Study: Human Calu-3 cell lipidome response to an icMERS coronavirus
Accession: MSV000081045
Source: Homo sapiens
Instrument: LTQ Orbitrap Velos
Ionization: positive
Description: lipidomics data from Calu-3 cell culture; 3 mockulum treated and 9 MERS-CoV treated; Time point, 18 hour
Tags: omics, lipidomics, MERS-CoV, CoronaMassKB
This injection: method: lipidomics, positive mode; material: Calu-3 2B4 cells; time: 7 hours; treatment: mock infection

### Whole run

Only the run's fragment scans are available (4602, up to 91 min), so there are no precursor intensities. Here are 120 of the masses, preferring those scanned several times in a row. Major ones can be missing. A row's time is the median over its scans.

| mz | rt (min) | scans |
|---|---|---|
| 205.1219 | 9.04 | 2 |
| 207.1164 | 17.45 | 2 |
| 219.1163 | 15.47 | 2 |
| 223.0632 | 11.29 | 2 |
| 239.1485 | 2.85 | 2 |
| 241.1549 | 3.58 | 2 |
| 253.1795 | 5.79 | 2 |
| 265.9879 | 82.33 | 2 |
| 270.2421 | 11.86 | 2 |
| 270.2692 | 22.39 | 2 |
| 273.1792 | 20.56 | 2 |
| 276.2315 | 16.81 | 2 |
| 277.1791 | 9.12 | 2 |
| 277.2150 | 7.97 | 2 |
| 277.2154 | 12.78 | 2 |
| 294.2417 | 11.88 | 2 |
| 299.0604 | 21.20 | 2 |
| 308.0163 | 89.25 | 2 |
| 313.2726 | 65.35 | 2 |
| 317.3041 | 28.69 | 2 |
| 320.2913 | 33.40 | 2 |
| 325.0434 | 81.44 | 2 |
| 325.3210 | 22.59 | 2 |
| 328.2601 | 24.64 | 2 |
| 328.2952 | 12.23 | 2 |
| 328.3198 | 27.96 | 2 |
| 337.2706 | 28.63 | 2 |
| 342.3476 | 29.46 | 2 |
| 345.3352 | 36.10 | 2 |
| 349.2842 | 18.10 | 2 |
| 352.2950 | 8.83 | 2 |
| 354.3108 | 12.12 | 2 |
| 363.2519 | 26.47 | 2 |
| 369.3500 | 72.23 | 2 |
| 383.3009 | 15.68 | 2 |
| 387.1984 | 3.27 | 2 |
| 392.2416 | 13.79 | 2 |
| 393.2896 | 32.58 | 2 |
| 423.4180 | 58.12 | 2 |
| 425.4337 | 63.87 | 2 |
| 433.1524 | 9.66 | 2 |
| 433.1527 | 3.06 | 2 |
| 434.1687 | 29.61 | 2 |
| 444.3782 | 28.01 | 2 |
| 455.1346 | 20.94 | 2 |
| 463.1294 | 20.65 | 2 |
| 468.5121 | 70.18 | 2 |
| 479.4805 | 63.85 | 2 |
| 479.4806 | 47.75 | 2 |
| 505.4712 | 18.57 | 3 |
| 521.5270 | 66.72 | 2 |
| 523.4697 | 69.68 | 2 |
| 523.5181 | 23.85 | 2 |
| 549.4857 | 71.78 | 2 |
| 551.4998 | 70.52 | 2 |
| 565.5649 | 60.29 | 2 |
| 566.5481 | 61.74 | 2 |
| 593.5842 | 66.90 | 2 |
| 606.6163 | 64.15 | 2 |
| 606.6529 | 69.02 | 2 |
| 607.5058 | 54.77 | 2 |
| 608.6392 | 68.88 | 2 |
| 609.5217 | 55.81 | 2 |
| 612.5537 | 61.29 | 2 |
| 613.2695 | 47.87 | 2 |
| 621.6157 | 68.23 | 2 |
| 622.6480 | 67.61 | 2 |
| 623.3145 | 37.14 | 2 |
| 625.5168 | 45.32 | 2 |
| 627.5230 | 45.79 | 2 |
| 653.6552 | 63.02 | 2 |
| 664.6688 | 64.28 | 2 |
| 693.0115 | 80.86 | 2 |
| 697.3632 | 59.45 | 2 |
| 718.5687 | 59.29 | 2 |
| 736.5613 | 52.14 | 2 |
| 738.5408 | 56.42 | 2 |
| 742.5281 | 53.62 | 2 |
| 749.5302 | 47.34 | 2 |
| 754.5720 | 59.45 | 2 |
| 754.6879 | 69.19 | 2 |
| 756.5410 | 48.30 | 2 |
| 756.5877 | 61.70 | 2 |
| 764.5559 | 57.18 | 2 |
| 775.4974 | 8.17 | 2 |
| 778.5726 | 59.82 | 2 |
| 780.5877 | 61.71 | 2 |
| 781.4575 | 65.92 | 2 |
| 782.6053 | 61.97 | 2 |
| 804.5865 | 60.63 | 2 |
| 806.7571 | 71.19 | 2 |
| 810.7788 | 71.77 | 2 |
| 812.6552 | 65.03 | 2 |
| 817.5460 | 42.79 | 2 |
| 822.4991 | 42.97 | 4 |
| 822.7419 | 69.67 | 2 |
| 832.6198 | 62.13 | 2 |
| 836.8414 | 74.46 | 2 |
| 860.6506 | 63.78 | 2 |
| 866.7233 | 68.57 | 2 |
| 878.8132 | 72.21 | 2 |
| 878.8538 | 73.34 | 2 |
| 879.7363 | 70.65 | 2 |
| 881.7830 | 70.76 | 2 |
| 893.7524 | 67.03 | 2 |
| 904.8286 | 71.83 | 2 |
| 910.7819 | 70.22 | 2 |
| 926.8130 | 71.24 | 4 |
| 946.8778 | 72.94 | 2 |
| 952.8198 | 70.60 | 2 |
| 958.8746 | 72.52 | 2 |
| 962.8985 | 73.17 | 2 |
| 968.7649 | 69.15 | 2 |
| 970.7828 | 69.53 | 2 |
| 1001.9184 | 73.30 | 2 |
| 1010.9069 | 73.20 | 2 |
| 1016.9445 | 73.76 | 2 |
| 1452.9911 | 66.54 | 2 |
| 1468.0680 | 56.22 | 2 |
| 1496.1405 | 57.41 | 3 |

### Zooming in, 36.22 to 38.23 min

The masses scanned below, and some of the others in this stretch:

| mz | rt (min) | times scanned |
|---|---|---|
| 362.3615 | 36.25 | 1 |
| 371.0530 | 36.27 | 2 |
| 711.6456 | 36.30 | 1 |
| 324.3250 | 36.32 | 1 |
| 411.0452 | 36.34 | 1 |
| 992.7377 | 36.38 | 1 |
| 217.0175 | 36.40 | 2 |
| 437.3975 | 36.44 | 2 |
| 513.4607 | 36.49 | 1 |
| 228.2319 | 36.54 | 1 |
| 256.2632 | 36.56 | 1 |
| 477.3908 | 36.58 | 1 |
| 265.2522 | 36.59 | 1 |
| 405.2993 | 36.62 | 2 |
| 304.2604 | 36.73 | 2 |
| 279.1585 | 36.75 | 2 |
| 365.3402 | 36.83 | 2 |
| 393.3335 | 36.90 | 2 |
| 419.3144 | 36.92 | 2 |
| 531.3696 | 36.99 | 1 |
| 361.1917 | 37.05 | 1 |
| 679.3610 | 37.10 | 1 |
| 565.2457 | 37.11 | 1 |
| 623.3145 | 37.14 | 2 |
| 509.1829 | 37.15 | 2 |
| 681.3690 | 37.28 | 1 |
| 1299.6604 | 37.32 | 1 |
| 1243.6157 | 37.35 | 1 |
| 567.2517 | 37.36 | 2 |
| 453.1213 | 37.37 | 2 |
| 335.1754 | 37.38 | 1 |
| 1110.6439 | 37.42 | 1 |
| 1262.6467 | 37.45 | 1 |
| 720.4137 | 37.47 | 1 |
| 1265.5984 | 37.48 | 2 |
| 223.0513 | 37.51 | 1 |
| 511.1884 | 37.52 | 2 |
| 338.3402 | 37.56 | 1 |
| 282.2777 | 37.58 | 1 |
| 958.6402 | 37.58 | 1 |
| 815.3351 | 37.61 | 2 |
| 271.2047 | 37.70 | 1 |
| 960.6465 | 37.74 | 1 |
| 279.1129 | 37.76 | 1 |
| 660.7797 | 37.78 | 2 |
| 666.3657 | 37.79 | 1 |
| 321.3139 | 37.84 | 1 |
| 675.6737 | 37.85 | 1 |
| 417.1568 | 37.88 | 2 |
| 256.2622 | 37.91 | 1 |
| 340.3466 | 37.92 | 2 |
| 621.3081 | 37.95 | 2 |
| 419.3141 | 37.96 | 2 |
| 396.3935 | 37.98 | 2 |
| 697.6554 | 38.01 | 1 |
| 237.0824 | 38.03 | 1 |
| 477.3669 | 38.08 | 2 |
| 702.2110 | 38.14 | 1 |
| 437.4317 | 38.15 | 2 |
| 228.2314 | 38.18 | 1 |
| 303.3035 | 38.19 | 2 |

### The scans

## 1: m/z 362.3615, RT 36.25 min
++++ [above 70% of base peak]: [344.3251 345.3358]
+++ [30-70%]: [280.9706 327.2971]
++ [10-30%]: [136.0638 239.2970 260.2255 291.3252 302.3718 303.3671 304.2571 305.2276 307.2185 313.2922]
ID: Tentative composition C21H48NO3+.

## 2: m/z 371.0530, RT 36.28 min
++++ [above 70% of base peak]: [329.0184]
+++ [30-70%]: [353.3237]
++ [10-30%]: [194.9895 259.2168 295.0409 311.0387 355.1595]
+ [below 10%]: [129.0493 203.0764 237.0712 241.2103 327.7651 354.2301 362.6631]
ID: Reads as metal adduct ion. This scan alone may not settle the call.

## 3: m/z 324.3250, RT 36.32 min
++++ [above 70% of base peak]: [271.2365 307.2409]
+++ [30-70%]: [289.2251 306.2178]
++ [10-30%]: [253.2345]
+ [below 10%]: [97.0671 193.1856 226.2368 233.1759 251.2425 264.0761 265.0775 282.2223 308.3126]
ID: Composition C21H42NO+; not identified further. This scan alone may not settle the call. Much of the strong signal is not assigned to this ion.

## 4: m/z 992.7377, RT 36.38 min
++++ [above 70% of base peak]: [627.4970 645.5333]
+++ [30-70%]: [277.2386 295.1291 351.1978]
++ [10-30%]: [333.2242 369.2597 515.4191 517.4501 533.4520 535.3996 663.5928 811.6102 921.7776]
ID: Tentative composition C57H102NO12+. This scan alone may not settle the call.
Peak formulas, by exact mass: 663.5928: C42H79O5+; 645.5333: C40H71NO5+•; 627.4970: C40H67O5+; 517.4501: C33H59NO3+•; 351.1978: C26H25N+•; 277.2386: C15H33O4+

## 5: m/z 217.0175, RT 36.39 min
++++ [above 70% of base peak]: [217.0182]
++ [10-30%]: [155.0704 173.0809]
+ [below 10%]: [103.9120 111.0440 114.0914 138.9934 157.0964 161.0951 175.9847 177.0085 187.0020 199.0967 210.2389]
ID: Small ions: 111.0440 C6H7O2+. No confident formula. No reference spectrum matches.

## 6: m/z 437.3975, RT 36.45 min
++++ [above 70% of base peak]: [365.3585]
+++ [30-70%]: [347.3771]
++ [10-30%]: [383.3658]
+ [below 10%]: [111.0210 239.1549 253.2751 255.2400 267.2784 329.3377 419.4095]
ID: Tentative composition C28H53O3+. This scan alone may not settle the call. Much of the strong signal is not assigned to this ion.

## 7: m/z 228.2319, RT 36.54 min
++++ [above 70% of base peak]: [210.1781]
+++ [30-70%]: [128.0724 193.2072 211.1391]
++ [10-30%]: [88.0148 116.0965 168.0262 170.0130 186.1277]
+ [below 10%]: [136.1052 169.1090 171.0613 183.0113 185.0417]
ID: Tentative composition C14H30NO+. This scan alone may not settle the call. Much of the strong signal is not assigned to this ion.

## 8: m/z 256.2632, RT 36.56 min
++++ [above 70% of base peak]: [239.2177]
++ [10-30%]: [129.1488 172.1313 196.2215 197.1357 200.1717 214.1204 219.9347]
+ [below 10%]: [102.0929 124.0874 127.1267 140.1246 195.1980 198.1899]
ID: Tentative composition C16H34NO+. This scan alone may not settle the call. Much of the strong signal is not assigned to this ion.

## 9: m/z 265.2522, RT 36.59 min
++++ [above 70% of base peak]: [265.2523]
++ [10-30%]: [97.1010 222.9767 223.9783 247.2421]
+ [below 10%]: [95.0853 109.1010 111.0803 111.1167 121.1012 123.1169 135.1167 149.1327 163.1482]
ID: Composition C18H33O+; not identified further.
Peak formulas, by exact mass: 265.2523: precursor; 247.2421: C18H31+ (loss of H2O); 163.1482: C12H19+; 149.1327: C11H17+; 135.1167: C10H15+; 123.1169: C9H15+; 121.1012: C9H13+; 111.1167: C8H15+; 111.0803: C7H11O+; 109.1010: C8H13+; 97.1010: C7H13+; 95.0853: C7H11+

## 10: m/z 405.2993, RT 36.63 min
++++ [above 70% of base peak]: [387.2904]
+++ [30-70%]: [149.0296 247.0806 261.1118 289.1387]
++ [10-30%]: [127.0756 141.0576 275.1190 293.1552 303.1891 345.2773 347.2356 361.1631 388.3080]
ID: Tentative composition C25H41O4+. Much of the strong signal is not assigned to this ion.

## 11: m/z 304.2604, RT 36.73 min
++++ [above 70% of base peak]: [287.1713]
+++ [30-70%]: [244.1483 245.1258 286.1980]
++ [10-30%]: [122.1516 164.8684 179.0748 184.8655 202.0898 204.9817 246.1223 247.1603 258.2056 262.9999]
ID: Tentative composition C18H35NNaO+. This ion alone may not settle the call. Much of the strong signal is not assigned to this ion.

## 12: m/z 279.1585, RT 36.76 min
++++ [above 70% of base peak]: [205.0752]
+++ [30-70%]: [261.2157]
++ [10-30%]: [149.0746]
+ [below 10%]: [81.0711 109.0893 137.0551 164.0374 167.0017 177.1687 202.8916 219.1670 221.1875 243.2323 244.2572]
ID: Composition C16H23O4+; not identified further. This scan alone may not settle the call. Much of the strong signal is not assigned to this ion.

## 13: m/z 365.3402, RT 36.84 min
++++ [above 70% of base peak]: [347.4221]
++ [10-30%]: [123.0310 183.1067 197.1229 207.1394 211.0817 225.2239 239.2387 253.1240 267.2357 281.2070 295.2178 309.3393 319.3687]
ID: Composition C24H45O2+; not identified further. This scan alone may not settle the call. Much of the strong signal is not assigned to this ion.

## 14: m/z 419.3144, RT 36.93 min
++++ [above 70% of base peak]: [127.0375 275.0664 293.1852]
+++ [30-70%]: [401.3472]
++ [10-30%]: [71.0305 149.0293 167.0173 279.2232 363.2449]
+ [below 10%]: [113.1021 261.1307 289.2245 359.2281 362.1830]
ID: Composition C26H43O4+; not identified further. This scan alone may not settle the call. Much of the strong signal is not assigned to this ion.

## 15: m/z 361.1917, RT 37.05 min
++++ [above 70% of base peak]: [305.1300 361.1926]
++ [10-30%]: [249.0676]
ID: Tentative composition C21H30O3P+.
Structure candidates for C21H29O3P [M+H]+, most likely first: CC(C)(C)c1ccc(OP(C)(=O)Oc2ccc(C(C)(C)C)cc2)cc1: 19%; CC(C)(C)c1ccccc1OP(C)(=O)Oc1ccccc1C(C)(C)C (in silico): 3%; none of these: 78%
Peak formulas, by exact mass: 361.1926: precursor; 305.1300: C17H22O3P+ (loss of C4H8); 249.0676: C13H14O3P+

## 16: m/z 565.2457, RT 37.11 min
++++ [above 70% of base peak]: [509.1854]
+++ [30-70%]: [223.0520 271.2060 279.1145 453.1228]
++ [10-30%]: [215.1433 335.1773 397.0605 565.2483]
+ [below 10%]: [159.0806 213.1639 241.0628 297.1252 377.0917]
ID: Tentative composition C29H43O7P2+.
Peak formulas, by exact mass: 565.2483: precursor; 509.1854: C25H35O7P2+ (loss of C4H8); 453.1228: C21H27O7P2+; 397.0605: C17H19O7P2+; 377.0917: C15H23O7P2+; 335.1773: C19H28O3P+; 297.1252: C15H22O4P+; 279.1145: C15H20O3P+; 271.2060: C19H27O+; 241.0628: C11H14O4P+; 223.0520: C11H12O3P+; 215.1433: C15H19O+; 213.1639: C16H21+; 159.0806: C11H11O+

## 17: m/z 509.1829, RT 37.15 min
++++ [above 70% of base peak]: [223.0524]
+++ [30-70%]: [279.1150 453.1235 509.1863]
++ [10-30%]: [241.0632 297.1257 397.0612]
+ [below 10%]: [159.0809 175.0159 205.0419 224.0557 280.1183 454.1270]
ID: Reads as metal adduct ion.

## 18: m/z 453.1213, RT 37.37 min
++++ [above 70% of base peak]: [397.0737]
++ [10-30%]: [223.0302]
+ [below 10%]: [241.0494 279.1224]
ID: Formula candidates: C16H22N4NaO10+, score 0.11. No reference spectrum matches.

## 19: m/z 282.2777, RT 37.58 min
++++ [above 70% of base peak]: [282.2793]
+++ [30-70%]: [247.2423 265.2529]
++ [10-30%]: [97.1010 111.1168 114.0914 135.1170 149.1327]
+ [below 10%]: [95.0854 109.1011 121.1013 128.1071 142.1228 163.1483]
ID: Tentatively the lipid FA 18:1 amide (C18H35NO, [M+H]+).
Peak formulas, by exact mass: 282.2793: precursor; 265.2529: C18H33O+ (loss of NH3); 247.2423: C18H31+ (loss of H2O + NH3); 149.1327: C11H17+; 142.1228: C8H16NO+; 135.1170: C10H15+; 128.1071: C7H14NO+; 121.1013: C9H13+; 114.0914: C6H12NO+; 111.1168: C8H15+; 109.1011: C8H13+; 97.1010: C7H13+; 95.0854: C7H11+

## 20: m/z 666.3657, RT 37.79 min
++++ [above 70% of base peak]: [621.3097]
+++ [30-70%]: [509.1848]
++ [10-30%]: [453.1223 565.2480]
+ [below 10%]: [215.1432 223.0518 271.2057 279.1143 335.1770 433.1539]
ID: Losses from the precursor: C2H7N to 621.3097. Formula candidates: C29H57NNaO14+, score 0.16. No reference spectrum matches.

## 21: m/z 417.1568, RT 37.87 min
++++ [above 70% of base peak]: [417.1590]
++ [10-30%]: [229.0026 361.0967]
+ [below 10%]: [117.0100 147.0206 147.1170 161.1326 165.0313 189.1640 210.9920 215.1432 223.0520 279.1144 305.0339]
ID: C19H31O6P2+; most likely C19H30O6P2 as [M+H]+. No structure assigned.
Structure candidates for C19H30O6P2 [M+H]+, most likely first: CC(C)(C)c1ccc(OP2OCC3(COP(O)OC3)CO2)c(C(C)(C)C)c1: 56%; none of these: 44%
Peak formulas, by exact mass: 417.1590: precursor; 361.0967: C15H23O6P2+ (loss of C4H8); 305.0339: C11H15O6P2+; 279.1144: C15H20O3P+; 229.0026: C5H11O6P2+; 223.0520: C11H12O3P+; 215.1432: C15H19O+; 210.9920: C5H9O5P2+; 189.1640: C14H21+; 161.1326: C12H17+; 147.1170: C11H15+; 147.0206: C5H8O3P+

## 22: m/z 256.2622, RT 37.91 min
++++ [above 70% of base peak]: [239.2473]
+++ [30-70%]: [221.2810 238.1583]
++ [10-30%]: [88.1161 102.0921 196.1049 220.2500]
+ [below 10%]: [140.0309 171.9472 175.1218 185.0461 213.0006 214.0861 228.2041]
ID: Tentative composition C16H34NO+. This scan alone may not settle the call. Much of the strong signal is not assigned to this ion.

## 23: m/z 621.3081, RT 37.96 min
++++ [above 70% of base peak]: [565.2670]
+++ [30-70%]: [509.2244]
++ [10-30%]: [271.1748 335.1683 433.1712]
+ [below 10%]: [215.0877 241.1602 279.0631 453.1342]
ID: Composition C33H51O7P2+; not identified further. This scan alone may not settle the call.

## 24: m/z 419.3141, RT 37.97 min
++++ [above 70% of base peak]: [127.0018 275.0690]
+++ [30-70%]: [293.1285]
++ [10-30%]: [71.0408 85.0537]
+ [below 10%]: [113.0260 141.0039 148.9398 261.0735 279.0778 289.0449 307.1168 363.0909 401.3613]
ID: Composition C26H43O4+; not identified further. This scan alone may not settle the call. Much of the strong signal is not assigned to this ion.

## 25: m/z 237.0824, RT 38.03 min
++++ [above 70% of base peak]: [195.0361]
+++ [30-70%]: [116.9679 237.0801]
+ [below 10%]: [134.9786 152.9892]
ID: Reads as inorganic or metal-containing ion.

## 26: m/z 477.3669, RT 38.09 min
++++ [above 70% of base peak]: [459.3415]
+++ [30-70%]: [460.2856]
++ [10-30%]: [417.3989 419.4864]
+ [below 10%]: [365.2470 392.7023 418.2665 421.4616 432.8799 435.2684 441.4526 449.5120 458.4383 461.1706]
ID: Tentative composition C28H49N2O4+. This scan alone may not settle the call.

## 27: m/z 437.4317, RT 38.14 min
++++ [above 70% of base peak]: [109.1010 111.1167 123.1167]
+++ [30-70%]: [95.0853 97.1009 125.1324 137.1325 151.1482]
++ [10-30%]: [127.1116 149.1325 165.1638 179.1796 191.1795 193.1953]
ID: C29H57O2+; most likely C29H56O2 as [M+H]+. No structure assigned.
Peak formulas, by exact mass: 193.1953: C14H25+; 191.1795: C14H23+; 179.1796: C13H23+; 165.1638: C12H21+; 151.1482: C11H19+; 149.1325: C11H17+; 137.1325: C10H17+; 127.1116: C8H15O+; 125.1324: C9H17+; 123.1167: C9H15+; 111.1167: C8H15+; 109.1010: C8H13+; 97.1009: C7H13+; 95.0853: C7H11+

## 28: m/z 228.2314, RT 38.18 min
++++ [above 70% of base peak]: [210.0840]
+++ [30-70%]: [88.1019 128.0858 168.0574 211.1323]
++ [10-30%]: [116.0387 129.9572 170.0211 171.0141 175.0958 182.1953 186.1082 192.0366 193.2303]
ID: Tentative composition C14H30NO+. Much of the strong signal is not assigned to this ion.

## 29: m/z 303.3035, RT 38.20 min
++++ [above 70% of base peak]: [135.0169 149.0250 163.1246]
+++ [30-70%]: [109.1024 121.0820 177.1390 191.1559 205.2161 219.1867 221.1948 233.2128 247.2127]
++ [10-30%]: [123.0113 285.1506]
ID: Composition C22H39+; not identified further. This scan alone may not settle the call. Much of the strong signal is not assigned to this ion.

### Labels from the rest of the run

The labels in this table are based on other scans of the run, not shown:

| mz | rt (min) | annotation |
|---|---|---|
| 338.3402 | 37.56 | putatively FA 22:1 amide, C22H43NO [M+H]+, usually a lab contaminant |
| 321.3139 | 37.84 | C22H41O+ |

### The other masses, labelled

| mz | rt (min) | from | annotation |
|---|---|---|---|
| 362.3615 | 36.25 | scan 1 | tentatively C21H48NO3+ |
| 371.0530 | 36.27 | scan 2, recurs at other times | probably a metal adduct ion (perhaps background, or a peak's tail) |
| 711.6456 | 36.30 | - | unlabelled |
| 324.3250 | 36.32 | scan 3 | probably C21H42NO+ (the spectrum may be mixed) |
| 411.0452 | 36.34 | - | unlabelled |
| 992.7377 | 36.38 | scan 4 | tentatively C57H102NO12+ |
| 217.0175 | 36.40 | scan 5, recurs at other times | unlabelled (perhaps background, or a peak's tail) |
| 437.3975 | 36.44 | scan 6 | tentatively C28H53O3+ (the spectrum may be mixed) |
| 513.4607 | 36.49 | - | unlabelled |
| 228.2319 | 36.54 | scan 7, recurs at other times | tentatively C14H30NO+ (the spectrum may be mixed) (perhaps background, or a peak's tail) |
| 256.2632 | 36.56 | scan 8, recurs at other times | tentatively C16H34NO+ (the spectrum may be mixed) (perhaps background, or a peak's tail) |
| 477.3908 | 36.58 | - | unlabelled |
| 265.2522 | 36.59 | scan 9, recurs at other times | C18H33O+ (perhaps background, or a peak's tail) |
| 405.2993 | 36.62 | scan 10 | tentatively C25H41O4+ (the spectrum may be mixed) |
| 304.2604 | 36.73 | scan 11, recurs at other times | tentatively C18H35NNaO+ (the spectrum may be mixed) (perhaps background, or a peak's tail) |
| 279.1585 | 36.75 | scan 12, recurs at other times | probably C16H23O4+ (the spectrum may be mixed) (perhaps background, or a peak's tail) |
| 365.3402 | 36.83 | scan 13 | probably C24H45O2+ (the spectrum may be mixed) |
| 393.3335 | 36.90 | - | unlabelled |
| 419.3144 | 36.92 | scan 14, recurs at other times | probably C26H43O4+ (the spectrum may be mixed) (perhaps background, or a peak's tail) |
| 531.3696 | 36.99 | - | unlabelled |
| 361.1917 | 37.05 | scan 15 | tentatively C21H30O3P+ |
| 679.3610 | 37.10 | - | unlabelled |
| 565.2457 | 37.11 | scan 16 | tentatively C29H43O7P2+ |
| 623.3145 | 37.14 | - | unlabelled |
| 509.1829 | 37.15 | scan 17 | probably a metal adduct ion |
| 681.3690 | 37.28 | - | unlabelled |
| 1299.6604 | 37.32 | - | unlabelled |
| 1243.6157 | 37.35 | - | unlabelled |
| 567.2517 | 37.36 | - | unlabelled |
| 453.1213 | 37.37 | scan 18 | unlabelled |
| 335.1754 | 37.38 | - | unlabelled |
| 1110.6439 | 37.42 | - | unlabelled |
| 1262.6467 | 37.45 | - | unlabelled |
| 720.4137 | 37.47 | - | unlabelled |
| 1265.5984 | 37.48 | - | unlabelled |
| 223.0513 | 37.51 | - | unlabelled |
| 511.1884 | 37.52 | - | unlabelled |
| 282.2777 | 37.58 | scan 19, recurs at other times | tentatively FA 18:1 amide, C18H35NO [M+H]+, usually a lab contaminant (perhaps background, or a peak's tail) |
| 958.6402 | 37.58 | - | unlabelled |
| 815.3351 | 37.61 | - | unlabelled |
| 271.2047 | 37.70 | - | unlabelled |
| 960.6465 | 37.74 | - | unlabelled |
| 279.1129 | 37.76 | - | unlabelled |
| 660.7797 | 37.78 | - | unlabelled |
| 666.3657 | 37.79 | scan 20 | unlabelled |
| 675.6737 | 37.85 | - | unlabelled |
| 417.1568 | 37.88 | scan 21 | probably C19H30O6P2 [M+H]+ |
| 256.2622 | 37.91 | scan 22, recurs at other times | tentatively C16H34NO+ (the spectrum may be mixed) (perhaps background, or a peak's tail) |
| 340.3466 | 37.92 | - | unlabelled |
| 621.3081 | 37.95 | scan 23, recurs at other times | probably C33H51O7P2+ (perhaps background, or a peak's tail) |
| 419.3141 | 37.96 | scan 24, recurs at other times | probably C26H43O4+ (the spectrum may be mixed) (perhaps background, or a peak's tail) |
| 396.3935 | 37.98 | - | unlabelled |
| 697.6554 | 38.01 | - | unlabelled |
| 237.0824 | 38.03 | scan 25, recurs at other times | probably an inorganic or metal-containing ion (perhaps background, or a peak's tail) |
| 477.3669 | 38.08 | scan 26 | tentatively C28H49N2O4+ |
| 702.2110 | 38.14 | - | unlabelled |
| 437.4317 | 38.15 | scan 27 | probably C29H56O2 [M+H]+ |
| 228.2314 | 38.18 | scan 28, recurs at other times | tentatively C14H30NO+ (the spectrum may be mixed) (perhaps background, or a peak's tail) |
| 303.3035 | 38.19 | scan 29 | probably C22H39+ (the spectrum may be mixed) |